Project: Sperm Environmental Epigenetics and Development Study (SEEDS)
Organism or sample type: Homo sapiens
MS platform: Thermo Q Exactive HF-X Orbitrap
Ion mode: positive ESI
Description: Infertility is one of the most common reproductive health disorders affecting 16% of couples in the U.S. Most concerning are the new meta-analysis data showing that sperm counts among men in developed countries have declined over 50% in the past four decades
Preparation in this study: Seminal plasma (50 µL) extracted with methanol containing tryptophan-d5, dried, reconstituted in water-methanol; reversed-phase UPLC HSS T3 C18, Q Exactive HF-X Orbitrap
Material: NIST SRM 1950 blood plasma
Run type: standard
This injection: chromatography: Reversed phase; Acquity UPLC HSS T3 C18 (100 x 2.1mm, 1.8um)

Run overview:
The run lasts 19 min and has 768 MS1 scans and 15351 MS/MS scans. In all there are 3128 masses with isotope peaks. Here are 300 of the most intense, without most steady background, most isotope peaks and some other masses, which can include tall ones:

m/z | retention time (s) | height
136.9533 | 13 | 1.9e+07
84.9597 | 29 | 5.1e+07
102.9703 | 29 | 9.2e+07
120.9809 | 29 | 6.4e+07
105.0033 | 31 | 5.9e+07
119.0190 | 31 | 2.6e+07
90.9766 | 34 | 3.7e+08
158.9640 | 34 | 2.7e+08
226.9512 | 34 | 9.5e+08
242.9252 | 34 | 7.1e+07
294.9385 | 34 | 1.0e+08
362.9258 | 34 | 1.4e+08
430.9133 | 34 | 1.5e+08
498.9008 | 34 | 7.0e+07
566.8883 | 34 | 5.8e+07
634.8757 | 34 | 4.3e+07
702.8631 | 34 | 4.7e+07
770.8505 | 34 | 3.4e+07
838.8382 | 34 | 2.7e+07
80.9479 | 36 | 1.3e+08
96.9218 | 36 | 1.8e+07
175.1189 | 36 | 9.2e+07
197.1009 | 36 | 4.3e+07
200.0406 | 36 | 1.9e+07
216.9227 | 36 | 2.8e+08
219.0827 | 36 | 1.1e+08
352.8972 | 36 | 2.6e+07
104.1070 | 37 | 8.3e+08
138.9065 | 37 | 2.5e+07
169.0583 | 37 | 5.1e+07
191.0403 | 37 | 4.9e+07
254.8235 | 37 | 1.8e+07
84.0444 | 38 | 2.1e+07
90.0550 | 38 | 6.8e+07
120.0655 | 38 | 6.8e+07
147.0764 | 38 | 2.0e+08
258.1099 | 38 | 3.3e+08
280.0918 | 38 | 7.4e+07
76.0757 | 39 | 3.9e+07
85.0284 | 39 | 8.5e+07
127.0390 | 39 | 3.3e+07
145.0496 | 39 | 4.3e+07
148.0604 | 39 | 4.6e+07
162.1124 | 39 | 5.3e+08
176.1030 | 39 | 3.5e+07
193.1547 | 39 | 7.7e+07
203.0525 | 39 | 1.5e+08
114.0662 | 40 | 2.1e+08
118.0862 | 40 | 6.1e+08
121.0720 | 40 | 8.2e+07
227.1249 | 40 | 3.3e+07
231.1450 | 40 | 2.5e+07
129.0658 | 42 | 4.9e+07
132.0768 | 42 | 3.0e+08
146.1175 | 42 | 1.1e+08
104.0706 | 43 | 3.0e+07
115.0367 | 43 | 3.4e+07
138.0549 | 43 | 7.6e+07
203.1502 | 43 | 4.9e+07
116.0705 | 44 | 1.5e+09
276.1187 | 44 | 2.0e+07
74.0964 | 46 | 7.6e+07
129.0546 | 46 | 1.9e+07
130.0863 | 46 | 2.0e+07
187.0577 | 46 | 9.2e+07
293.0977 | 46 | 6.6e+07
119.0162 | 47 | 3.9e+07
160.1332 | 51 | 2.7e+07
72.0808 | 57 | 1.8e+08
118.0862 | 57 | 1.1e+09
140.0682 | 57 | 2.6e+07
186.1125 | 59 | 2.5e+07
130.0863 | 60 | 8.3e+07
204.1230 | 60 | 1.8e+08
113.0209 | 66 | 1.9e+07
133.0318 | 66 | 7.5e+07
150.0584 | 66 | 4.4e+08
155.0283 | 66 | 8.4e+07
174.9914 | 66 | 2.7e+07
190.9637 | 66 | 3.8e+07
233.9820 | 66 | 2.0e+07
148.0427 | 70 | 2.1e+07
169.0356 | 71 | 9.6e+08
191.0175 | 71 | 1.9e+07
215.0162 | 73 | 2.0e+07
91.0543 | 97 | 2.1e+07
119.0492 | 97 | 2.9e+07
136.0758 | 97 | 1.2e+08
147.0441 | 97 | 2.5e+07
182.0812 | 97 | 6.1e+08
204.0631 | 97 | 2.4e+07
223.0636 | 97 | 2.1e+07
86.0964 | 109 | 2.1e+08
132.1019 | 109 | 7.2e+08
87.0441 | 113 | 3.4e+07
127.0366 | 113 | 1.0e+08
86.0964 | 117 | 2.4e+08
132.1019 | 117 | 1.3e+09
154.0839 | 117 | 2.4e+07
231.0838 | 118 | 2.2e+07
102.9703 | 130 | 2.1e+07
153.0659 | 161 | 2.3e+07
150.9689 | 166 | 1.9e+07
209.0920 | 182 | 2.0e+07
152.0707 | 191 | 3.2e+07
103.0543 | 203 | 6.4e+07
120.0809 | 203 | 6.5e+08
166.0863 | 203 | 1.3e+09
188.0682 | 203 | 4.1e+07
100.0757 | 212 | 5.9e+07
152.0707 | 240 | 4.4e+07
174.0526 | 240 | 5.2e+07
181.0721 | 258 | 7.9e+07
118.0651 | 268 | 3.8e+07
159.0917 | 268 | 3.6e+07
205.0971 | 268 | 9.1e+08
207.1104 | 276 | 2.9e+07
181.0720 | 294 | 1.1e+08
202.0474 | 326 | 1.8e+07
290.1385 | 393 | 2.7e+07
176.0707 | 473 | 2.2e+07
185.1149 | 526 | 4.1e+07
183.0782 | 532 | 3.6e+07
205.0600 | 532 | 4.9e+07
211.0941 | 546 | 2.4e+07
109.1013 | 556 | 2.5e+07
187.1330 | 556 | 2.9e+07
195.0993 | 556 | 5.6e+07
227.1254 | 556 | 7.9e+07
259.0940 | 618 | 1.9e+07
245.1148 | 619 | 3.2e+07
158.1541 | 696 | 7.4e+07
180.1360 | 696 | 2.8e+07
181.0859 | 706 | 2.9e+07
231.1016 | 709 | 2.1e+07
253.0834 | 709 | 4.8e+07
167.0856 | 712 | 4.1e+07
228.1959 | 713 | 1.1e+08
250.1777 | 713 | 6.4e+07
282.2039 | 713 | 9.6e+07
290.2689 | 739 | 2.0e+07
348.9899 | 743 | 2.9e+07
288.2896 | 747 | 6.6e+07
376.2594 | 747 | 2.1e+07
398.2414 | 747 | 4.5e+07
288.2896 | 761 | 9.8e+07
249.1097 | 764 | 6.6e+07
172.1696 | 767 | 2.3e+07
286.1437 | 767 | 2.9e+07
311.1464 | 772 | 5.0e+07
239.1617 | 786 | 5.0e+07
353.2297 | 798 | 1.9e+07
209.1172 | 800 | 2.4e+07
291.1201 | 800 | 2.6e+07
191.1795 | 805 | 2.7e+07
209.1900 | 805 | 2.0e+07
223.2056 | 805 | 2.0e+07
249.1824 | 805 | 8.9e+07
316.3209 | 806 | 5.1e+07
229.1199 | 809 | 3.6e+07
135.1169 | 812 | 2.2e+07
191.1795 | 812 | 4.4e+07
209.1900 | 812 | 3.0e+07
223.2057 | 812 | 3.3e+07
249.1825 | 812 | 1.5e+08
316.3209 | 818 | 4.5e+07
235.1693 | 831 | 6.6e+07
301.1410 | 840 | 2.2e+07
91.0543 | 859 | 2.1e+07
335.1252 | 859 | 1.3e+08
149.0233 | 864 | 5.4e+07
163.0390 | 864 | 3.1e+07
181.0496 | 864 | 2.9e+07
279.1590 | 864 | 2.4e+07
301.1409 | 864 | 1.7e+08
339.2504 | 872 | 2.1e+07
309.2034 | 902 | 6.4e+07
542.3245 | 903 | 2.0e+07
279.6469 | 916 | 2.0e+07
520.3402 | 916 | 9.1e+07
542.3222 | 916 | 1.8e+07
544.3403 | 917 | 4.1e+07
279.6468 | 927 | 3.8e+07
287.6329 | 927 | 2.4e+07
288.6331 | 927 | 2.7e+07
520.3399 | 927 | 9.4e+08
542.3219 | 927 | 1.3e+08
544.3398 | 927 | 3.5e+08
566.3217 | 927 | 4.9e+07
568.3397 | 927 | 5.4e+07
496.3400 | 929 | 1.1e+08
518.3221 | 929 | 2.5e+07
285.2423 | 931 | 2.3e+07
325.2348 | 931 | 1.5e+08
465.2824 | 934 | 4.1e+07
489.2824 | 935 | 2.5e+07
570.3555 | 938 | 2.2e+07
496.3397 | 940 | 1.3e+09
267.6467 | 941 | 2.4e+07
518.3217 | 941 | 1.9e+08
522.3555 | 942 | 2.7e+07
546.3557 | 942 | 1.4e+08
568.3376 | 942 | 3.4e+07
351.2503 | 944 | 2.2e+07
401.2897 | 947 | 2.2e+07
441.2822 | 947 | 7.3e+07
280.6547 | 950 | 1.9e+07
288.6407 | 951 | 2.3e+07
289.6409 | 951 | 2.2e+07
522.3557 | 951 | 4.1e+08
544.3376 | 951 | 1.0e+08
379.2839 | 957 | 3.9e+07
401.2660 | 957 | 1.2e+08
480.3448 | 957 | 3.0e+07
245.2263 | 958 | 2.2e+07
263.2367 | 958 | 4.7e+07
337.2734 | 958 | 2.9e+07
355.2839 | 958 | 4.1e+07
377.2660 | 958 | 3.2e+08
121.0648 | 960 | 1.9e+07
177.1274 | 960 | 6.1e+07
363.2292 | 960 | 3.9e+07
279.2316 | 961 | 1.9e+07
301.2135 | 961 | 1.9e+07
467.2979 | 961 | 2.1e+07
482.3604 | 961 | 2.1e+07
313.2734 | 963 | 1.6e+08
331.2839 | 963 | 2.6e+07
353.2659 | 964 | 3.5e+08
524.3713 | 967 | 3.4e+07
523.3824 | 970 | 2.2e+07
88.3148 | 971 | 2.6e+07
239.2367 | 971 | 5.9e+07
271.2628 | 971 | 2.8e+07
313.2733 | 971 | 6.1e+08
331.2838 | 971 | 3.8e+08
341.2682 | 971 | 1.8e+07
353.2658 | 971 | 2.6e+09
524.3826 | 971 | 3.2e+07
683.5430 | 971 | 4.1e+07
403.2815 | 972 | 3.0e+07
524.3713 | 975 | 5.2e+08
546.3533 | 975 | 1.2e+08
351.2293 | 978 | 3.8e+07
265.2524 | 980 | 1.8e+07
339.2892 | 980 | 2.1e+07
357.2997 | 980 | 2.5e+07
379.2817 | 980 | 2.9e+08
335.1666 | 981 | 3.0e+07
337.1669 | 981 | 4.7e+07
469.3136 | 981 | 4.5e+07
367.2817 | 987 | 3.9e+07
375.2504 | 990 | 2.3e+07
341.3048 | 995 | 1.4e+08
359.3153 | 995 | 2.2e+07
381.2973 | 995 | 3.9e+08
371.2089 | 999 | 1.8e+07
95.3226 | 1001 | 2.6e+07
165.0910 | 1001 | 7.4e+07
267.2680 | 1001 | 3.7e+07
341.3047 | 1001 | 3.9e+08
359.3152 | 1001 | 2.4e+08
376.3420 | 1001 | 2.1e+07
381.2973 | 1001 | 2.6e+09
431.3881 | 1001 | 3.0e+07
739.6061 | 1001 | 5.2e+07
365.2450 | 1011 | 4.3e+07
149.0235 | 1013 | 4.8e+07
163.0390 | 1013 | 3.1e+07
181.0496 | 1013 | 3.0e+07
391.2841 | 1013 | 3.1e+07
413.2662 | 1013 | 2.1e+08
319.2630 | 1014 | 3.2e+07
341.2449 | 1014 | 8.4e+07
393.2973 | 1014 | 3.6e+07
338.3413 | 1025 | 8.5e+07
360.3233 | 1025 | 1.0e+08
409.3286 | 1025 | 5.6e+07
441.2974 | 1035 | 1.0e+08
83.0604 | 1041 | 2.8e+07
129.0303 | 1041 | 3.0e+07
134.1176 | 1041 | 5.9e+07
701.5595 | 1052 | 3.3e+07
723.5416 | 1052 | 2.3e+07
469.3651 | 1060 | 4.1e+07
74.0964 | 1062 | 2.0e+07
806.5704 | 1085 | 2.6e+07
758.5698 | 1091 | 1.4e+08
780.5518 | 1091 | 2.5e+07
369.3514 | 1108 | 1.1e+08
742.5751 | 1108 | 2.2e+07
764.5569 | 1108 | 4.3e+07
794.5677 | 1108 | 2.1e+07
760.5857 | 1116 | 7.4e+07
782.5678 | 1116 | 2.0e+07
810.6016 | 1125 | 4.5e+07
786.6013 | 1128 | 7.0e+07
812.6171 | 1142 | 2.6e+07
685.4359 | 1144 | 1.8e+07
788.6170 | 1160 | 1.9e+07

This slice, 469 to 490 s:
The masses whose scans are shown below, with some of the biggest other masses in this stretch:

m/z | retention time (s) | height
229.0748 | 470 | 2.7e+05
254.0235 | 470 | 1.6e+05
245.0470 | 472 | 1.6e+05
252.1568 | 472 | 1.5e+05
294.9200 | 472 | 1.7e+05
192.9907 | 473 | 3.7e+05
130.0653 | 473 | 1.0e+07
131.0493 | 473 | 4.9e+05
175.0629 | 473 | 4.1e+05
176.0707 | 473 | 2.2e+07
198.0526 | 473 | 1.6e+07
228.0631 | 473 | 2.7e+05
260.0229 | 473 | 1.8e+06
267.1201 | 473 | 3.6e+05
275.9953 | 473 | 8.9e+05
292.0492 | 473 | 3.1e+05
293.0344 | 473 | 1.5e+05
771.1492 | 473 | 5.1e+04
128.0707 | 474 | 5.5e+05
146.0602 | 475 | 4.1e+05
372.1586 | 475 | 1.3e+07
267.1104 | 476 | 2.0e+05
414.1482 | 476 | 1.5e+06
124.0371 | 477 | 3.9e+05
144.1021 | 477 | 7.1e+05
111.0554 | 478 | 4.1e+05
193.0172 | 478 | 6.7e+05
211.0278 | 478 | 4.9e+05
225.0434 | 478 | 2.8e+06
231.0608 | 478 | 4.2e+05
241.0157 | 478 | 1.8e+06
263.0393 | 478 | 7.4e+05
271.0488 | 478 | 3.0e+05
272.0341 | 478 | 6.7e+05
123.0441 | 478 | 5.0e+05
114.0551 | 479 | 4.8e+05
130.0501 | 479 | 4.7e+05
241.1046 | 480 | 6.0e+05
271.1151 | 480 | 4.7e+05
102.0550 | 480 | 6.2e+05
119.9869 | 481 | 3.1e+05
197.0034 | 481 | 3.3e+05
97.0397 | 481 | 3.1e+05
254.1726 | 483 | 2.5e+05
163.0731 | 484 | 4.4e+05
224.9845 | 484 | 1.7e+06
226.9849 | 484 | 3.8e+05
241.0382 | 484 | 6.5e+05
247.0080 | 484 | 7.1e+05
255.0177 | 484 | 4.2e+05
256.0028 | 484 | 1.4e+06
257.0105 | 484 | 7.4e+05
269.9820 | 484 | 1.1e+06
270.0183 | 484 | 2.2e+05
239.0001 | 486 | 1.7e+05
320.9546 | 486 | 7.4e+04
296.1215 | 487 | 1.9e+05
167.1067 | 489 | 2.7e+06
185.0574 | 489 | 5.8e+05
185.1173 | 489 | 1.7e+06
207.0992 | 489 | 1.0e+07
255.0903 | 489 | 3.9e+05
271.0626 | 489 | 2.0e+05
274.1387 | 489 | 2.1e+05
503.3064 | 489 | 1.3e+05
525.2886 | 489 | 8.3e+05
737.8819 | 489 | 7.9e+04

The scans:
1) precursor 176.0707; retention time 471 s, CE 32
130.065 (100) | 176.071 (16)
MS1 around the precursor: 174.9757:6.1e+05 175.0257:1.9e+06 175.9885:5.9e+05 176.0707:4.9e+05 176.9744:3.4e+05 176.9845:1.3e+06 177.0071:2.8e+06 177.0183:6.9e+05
Likely formula C10H9NO2 ([M+H]+, ion C10H10NO2+). Confidence 1.00. Likely class: Indoles and derivatives.
Structure candidates for C10H9NO2 [M+H]+, most likely first: Indole-3-acetic acid, O=C(O)Cc1c[nH]c2ccccc12, p=37% | not listed, p=63%
Annotated peaks: 130.065 = C9H8N+ (CH2O2 lost) | 176.071 = C10H10NO2+ precursor

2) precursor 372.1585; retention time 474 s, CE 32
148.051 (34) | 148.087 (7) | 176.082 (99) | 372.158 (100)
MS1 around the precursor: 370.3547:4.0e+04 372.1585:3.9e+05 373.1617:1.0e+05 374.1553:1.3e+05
Best structure, with high confidence: Trazodone, O=c1n(CCCN2CCN(c3cccc(Cl)c3)CC2)nc2ccccn12 (C19H22ClN5O, [M+H]+). Confidence 1.00. Likely class: Diazinanes.
Structure candidates for C19H22ClN5O [M+H]+, most likely first: Trazodone, O=c1n(CCCN2CCN(c3cccc(Cl)c3)CC2)nc2ccccn12, p=100% | not listed, p=0%
Annotated peaks: 148.051 = C7H6N3O+ from *Cn1nc2ccccn2c1=O | 148.087 = C8H10N3+ | 176.082 = C9H10N3O+ from *CCCn1nc2ccccn2c1=O | 372.158 = C19H23ClN5O+ precursor

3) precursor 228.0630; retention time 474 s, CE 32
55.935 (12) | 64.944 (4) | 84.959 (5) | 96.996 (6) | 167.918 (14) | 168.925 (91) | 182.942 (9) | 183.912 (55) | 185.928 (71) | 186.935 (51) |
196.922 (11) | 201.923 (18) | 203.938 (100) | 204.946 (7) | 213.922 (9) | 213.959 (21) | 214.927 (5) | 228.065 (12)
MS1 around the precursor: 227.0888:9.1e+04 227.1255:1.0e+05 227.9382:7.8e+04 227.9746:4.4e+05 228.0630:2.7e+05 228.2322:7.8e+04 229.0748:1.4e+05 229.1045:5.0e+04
Reads as inorganic or metal-containing ion. Confidence 0.80. The spectrum may be mixed.

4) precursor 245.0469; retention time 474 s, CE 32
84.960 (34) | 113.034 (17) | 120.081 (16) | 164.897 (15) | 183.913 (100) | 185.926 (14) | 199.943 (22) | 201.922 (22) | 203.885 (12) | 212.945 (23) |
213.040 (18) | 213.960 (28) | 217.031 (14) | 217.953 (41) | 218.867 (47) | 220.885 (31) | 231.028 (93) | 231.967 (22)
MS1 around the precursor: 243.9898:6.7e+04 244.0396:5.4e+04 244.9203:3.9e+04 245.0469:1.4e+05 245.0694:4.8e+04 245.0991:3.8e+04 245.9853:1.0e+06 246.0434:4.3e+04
Reads as inorganic or metal-containing ion. Confidence 0.65. The spectrum may be mixed.

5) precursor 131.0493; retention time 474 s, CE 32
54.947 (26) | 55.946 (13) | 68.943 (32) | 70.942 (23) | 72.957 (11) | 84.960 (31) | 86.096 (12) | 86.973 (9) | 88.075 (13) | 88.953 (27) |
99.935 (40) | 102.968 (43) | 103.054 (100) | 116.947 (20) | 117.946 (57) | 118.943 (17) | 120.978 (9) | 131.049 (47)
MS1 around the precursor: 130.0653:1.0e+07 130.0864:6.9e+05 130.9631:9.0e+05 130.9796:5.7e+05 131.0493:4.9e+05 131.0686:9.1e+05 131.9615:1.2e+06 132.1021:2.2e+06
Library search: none. No confident formula. Precursor loses CO to 103.054. Low-mass fragments fit 103.054 C8H7+. The spectrum may be mixed.

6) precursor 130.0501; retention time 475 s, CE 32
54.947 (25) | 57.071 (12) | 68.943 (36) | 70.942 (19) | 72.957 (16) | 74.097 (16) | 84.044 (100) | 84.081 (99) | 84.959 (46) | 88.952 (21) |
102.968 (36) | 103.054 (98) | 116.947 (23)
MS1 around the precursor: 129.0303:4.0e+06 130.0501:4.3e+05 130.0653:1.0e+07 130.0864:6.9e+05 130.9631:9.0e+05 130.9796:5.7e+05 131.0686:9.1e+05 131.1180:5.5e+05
Tentatively glutamic acid, NC(CCC(=O)O)C(=O)O (C5H9NO4, [M+H-H2O]+). The spectrum may be mixed.

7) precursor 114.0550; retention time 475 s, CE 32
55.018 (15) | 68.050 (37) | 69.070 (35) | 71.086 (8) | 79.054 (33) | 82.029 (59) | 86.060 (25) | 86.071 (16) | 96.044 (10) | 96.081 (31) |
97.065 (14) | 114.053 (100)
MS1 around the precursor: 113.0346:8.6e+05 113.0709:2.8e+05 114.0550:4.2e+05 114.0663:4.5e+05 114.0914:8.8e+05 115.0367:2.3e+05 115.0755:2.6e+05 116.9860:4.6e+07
Likely formula C5H7NO2 ([M+H]+, ion C5H8NO2+). Confidence 0.97.
Structure candidates for C5H7NO2 [M+H]+, most likely first: N-Methylsuccinimide, CN1C(=O)CCC1=O, p=12% | not listed, p=88%
Annotated peaks: 55.018 = C3H3O+ (C2H5NO lost) | 68.050 = C4H6N+ (CH2O2 lost) | 82.029 = C4H4NO+ (CH4O lost) | 86.060 = C4H8NO+ (CO lost) | 96.044 = C5H6NO+ (H2O lost)

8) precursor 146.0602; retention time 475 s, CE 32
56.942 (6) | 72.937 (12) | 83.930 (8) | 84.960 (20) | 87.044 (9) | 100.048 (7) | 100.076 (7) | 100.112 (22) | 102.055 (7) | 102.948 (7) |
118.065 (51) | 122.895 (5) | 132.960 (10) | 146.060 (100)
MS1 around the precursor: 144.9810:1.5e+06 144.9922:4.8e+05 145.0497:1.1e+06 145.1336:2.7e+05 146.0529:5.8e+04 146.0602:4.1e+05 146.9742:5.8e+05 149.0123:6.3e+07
Tentative composition C9H8NO+. The spectrum may be mixed.

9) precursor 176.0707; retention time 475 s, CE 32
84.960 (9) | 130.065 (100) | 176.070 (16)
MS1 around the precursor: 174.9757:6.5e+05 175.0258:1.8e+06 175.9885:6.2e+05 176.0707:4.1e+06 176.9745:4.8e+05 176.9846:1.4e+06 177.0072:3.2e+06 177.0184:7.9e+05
Likely formula C10H9NO2 ([M+H]+, ion C10H10NO2+). Confidence 1.00. Likely class: Indoles and derivatives.
Structure candidates for C10H9NO2 [M+H]+, most likely first: Indole-3-acetic acid, O=C(O)Cc1c[nH]c2ccccc12, p=37% | not listed, p=63%
Annotated peaks: 130.065 = C9H8N+ (CH2O2 lost) | 176.070 = C10H10NO2+ precursor

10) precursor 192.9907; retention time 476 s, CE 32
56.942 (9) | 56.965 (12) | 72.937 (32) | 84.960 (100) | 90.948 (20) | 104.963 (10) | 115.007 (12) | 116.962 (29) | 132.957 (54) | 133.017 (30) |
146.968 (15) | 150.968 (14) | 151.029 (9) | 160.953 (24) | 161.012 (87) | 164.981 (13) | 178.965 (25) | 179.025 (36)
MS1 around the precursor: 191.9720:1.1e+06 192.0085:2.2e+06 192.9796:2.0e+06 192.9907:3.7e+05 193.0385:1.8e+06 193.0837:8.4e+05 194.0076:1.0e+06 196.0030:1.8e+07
Reads as inorganic or metal-containing ion. Confidence 0.80. The spectrum may be mixed.

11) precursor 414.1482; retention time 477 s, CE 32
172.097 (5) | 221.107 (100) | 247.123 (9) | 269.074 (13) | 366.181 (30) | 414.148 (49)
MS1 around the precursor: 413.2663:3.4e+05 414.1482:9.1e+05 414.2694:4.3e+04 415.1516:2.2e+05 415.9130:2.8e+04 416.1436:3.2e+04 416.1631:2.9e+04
Likely formula C21H23N3O4S ([M+H]+, ion C21H24N3O4S+). Confidence 0.98. Likely class: Benzothiazepines.
Structure candidates for C21H23N3O4S [M+H]+, most likely first: O=C(O)COCCN1CCN(C2=Nc3ccccc3S(=O)c3ccccc32)CC1 (in silico), p=20% | not listed, p=80%
Annotated peaks: 172.097 = C8H14NO3+ | 221.107 = C15H13N2+ | 247.123 = C17H15N2+ | 269.074 = C15H13N2OS+ | 366.181 = C21H24N3O3+ (OS lost) | 414.148 = C21H24N3O4S+ precursor

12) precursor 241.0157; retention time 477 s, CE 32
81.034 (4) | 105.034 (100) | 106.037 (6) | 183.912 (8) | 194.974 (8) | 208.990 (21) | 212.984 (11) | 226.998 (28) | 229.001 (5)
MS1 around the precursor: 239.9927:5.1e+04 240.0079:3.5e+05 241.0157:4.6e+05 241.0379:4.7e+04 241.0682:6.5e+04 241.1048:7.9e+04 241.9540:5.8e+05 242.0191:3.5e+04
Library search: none. No confident formula. Precursor loses C2H4 to 212.984, CH4O to 208.990.

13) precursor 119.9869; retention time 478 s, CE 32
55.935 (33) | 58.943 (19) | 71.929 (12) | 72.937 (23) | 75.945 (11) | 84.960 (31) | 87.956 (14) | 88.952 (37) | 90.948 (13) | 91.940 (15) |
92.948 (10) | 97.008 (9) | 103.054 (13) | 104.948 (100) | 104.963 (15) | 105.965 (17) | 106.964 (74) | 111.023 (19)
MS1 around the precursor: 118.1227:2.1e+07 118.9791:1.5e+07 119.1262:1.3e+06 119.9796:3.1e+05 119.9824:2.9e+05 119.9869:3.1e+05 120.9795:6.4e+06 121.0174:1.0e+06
Reads as inorganic or metal-containing ion. Confidence 0.80. The spectrum may be mixed.

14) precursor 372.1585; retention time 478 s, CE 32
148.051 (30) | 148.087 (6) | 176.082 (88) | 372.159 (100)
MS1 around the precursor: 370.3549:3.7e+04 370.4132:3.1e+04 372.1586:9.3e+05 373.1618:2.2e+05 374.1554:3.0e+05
Best structure, with high confidence: Trazodone, O=c1n(CCCN2CCN(c3cccc(Cl)c3)CC2)nc2ccccn12 (C19H22ClN5O, [M+H]+). Confidence 1.00. Likely class: Diazinanes.
Structure candidates for C19H22ClN5O [M+H]+, most likely first: Trazodone, O=c1n(CCCN2CCN(c3cccc(Cl)c3)CC2)nc2ccccn12, p=100% | not listed, p=0%
Annotated peaks: 148.051 = C7H6N3O+ from *Cn1nc2ccccn2c1=O | 148.087 = C8H10N3+ | 176.082 = C9H10N3O+ from *CCCn1nc2ccccn2c1=O | 372.159 = C19H23ClN5O+ precursor

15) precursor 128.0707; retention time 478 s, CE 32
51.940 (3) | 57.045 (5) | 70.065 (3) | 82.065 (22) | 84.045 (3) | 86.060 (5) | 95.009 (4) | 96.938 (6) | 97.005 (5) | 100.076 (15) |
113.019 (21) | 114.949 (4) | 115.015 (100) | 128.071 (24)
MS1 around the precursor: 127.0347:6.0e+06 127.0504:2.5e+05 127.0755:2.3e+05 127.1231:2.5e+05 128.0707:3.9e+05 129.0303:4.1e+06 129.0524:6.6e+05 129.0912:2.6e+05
Composition C6H10NO2+; not identified further. A better scan would help confirm this. Some main peaks are unassigned, so the spectrum may be mixed. The spectrum may be mixed.

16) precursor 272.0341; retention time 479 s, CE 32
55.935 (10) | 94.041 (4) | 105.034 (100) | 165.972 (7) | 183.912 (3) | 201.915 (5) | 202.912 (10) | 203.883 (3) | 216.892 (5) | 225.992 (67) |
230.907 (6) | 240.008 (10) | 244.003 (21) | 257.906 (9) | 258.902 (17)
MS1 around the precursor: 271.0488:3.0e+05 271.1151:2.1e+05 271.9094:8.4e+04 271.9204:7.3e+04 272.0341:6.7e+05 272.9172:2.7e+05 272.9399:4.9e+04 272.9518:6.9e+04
Reads as inorganic or metal-containing ion. A better scan would help confirm this. Confidence 0.78.

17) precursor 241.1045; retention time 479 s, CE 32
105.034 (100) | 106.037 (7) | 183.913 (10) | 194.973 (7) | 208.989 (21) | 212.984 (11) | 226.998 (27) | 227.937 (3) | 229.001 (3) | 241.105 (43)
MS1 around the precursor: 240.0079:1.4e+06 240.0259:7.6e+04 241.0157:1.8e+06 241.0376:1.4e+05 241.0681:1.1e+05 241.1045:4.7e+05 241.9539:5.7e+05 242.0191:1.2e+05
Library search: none. No confident formula. The spectrum may be mixed.

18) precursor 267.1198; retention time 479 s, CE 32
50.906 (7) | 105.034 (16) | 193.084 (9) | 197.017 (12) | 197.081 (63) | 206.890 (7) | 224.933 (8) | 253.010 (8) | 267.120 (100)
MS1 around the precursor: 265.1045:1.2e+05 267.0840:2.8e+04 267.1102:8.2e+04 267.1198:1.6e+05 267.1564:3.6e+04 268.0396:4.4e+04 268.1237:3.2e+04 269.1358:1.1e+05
Tentative composition C12H20NaO5+. This ion alone may not settle the call. Confidence 0.69.
Annotated peaks: 105.034 = C7H5O+ | 193.084 = C9H14NaO3+ (C3H6O2 lost) | 197.081 = C10H13O4+ | 267.120 = C12H20NaO5+ precursor

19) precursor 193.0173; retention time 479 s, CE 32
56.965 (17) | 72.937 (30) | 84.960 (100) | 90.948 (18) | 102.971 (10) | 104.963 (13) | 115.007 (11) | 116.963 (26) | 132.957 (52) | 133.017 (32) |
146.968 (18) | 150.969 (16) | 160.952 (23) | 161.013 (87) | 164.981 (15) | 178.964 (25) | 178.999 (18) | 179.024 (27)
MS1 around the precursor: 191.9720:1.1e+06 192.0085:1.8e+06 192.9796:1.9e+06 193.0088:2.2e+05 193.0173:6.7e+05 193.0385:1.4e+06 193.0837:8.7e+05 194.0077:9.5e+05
Reads as inorganic or metal-containing ion. Confidence 0.80. The spectrum may be mixed.

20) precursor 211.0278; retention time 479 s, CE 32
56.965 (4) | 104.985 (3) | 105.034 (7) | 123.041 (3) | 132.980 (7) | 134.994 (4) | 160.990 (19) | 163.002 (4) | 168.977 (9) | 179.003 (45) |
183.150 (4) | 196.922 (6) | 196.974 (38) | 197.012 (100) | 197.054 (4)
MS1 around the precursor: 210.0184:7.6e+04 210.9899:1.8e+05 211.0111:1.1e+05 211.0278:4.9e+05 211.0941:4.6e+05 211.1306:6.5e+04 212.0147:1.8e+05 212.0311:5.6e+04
Probably not a sample metabolite as such: calcium adduct ion, CaC8H11O4+. Confidence 0.65. The spectrum may be mixed.

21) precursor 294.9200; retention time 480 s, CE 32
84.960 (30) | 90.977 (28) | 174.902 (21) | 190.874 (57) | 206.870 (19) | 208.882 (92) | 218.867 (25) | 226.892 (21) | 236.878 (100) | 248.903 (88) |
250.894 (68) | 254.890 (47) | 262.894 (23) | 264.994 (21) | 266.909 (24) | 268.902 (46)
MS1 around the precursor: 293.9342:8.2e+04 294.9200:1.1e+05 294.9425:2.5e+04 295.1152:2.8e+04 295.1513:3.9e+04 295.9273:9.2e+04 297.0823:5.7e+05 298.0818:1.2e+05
Reads as inorganic or metal-containing ion. Confidence 0.80.

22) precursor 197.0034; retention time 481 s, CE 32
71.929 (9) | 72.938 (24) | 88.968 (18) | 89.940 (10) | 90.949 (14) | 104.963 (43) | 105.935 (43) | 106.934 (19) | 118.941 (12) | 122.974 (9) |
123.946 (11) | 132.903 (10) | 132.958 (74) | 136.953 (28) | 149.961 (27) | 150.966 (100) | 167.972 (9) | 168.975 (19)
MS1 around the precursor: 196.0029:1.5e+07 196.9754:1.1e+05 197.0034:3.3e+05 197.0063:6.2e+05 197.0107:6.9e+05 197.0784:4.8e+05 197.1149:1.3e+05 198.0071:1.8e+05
Reads as inorganic or metal-containing ion. Confidence 0.80. The spectrum may be mixed.

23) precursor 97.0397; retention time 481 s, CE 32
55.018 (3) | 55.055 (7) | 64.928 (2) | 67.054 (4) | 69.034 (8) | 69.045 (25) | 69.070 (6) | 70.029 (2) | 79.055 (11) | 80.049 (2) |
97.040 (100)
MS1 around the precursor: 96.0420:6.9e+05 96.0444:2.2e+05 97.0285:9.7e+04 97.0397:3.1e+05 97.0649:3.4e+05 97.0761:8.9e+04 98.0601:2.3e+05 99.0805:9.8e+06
Likely formula C4H4N2O ([M+H]+, ion C4H5N2O+). The spectrum may be mixed.

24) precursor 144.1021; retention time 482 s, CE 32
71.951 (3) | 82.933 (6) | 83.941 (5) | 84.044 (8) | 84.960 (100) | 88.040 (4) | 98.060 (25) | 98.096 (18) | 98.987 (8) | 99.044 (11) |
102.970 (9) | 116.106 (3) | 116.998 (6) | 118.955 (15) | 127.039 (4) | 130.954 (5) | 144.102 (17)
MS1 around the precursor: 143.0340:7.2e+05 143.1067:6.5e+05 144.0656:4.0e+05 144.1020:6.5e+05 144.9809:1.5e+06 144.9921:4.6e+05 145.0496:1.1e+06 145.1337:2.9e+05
Composition C7H14NO2+; not identified further. Some main peaks are unassigned, so the spectrum may be mixed. The spectrum may be mixed.

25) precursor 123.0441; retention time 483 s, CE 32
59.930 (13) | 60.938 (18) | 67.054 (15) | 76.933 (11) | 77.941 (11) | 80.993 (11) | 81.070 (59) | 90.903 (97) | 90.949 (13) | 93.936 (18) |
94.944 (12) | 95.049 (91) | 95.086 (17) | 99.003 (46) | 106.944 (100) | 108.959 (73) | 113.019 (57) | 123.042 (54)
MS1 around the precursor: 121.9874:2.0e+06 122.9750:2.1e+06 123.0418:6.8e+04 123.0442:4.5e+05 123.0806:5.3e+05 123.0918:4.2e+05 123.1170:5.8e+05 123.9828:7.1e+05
Tentative composition C7H7O2+. May be an in-source fragment. Some main peaks are unassigned, so the spectrum may be mixed. The spectrum may be mixed.

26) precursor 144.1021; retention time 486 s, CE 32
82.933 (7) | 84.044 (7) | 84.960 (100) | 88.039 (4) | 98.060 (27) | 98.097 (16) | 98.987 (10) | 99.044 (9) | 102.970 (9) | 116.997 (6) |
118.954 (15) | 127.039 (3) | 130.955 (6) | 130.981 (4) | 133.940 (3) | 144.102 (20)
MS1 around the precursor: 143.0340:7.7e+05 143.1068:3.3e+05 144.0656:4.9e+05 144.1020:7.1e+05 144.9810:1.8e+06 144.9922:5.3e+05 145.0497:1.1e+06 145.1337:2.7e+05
Composition C7H14NO2+; not identified further. Some main peaks are unassigned, so the spectrum may be mixed. The spectrum may be mixed.

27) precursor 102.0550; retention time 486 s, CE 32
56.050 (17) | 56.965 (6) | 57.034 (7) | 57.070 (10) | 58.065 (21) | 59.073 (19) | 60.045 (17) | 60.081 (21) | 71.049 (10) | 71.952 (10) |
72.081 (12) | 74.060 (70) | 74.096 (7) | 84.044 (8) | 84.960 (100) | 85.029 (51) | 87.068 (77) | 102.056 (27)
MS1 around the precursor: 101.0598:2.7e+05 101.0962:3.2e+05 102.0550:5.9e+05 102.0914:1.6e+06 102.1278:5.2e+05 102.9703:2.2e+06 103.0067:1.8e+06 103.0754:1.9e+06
Likely formula C4H7NO2 ([M+H]+, ion C4H8NO2+). The spectrum may be mixed.

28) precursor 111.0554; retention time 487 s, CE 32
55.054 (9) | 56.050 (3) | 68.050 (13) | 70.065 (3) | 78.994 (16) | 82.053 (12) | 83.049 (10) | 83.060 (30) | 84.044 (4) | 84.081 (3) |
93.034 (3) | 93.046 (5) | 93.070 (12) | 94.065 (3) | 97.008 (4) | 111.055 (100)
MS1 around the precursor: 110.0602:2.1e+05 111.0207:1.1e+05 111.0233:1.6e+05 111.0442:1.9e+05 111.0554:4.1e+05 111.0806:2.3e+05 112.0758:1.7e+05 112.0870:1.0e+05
Likely formula C5H6N2O ([M+H]+, ion C5H7N2O+). Confidence 0.84. The spectrum may be mixed.
Structure candidates for C5H6N2O [M+H]+, most likely first: Imidazole-4-acetaldehyde, O=CCc1c[nH]cn1, p=44% | not listed, p=56%
Annotated peaks: 55.054 = C4H7+ (CN2O lost) | 56.050 = C3H6N+ (C2HNO lost) | 68.050 = C4H6N+ (HNCO lost) | 83.060 = C4H7N2+ (CO lost) | 84.044 = C4H6NO+ (HCN lost) | 111.055 = C5H7N2O+ precursor

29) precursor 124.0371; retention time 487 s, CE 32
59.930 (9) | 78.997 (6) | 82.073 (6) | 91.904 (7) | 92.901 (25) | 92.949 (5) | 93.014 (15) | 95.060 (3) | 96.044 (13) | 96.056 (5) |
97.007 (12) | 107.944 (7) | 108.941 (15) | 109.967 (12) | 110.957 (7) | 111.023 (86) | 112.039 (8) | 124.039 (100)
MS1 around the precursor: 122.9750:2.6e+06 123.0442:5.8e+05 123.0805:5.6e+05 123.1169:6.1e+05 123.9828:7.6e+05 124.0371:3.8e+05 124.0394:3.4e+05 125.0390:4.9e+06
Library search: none. No confident formula. Low-mass fragments fit 96.044 C5H6NO+. The spectrum may be mixed.

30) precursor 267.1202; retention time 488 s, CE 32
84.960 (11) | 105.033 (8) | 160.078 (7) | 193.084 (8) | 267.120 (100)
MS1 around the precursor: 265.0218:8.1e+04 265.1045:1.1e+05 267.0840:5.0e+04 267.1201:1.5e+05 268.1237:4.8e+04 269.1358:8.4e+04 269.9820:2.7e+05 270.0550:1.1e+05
Tentative composition C12H20NaO5+. This ion alone may not settle the call.

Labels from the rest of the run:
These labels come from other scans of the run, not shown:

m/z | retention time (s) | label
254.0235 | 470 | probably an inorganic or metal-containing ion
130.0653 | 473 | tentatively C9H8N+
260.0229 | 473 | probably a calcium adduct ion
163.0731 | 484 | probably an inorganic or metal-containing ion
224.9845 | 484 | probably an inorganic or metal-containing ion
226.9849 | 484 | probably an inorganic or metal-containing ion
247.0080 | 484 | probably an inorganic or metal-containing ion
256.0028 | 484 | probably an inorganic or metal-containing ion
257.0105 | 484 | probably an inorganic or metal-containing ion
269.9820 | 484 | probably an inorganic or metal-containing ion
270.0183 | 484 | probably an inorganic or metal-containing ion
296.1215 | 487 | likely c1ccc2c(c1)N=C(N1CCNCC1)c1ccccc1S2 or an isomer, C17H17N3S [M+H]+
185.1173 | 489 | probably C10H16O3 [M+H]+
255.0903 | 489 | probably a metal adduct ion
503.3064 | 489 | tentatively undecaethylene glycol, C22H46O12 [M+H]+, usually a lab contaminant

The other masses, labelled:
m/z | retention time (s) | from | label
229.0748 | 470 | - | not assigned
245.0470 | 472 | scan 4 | probably an inorganic or metal-containing ion
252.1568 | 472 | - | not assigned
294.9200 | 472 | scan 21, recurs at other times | probably an inorganic or metal-containing ion (perhaps background, or a peak's tail)
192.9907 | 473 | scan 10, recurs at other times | probably an inorganic or metal-containing ion (perhaps background, or a peak's tail)
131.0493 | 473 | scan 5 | not assigned
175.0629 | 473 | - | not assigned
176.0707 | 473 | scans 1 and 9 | probably C10H9NO2 [M+H]+
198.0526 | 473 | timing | probably [M+Na]+ of the molecule that gives 176.0707 (C10H9NO2)
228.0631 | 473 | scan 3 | probably an inorganic or metal-containing ion
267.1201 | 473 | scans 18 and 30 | tentatively C12H20NaO5+
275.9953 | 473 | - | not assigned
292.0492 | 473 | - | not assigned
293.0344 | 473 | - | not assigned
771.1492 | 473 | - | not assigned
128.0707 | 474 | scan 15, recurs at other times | probably C6H10NO2+ (the spectrum may be mixed) (perhaps background, or a peak's tail)
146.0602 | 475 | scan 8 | tentatively C9H8NO+ (the spectrum may be mixed)
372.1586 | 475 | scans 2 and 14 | Trazodone, C19H22ClN5O [M+H]+
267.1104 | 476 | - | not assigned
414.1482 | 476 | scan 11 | probably C21H23N3O4S [M+H]+
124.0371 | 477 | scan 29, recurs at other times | not assigned (perhaps background, or a peak's tail)
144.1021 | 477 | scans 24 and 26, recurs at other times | probably C7H14NO2+ (the spectrum may be mixed) (perhaps background, or a peak's tail)
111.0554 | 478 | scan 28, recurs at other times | probably C5H6N2O [M+H]+ (the spectrum may be mixed) (perhaps background, or a peak's tail)
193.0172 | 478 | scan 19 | probably an inorganic or metal-containing ion
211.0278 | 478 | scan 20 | probably a calcium adduct ion
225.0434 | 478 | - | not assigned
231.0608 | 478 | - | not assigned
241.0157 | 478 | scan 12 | not assigned
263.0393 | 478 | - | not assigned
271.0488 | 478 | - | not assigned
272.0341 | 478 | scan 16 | probably an inorganic or metal-containing ion
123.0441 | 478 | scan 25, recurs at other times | tentatively C7H7O2+ (the spectrum may be mixed) (perhaps background, or a peak's tail)
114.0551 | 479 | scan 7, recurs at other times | probably C5H7NO2 [M+H]+ (perhaps background, or a peak's tail)
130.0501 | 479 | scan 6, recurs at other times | tentatively glutamic acid, C5H9NO4 [M+H-H2O]+ (the spectrum may be mixed) (perhaps background, or a peak's tail)
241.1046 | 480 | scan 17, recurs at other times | not assigned (perhaps background, or a peak's tail)
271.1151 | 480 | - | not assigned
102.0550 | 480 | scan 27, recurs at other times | probably C4H7NO2 [M+H]+ (the spectrum may be mixed) (perhaps background, or a peak's tail)
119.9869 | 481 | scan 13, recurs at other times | probably an inorganic or metal-containing ion (perhaps background, or a peak's tail)
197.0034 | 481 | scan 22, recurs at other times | probably an inorganic or metal-containing ion (perhaps background, or a peak's tail)
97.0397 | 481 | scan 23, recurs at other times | probably C4H4N2O [M+H]+ (the spectrum may be mixed) (perhaps background, or a peak's tail)
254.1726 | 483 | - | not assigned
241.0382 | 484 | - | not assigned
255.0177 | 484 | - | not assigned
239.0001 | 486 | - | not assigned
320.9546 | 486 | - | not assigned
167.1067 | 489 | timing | probably [M+H-H2O]+ of the molecule that gives 185.1173 (C10H16O3)
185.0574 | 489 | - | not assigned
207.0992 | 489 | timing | probably [M+Na]+ of the molecule that gives 185.1173 (C10H16O3)
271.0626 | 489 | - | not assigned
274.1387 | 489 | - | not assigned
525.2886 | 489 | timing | probably [M+Na]+ of the molecule that gives 503.3064 (tentatively undecaethylene glycol), usually a lab contaminant
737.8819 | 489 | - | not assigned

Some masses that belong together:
- At 473 s, 2 masses probably come from one molecule, C10H9NO2: 176.0707 [M+H]+ and 198.0526 [M+Na]+.
- At 489 s, 2 masses probably come from one molecule, tentatively undecaethylene glycol (C22H46O12), usually a lab contaminant: 503.3064 [M+H]+ and 525.2886 [M+Na]+.
- At 489 s, 3 masses probably come from one molecule, C10H16O3: 185.1173 [M+H]+, 207.0992 [M+Na]+ and 167.1067 [M+H-H2O]+.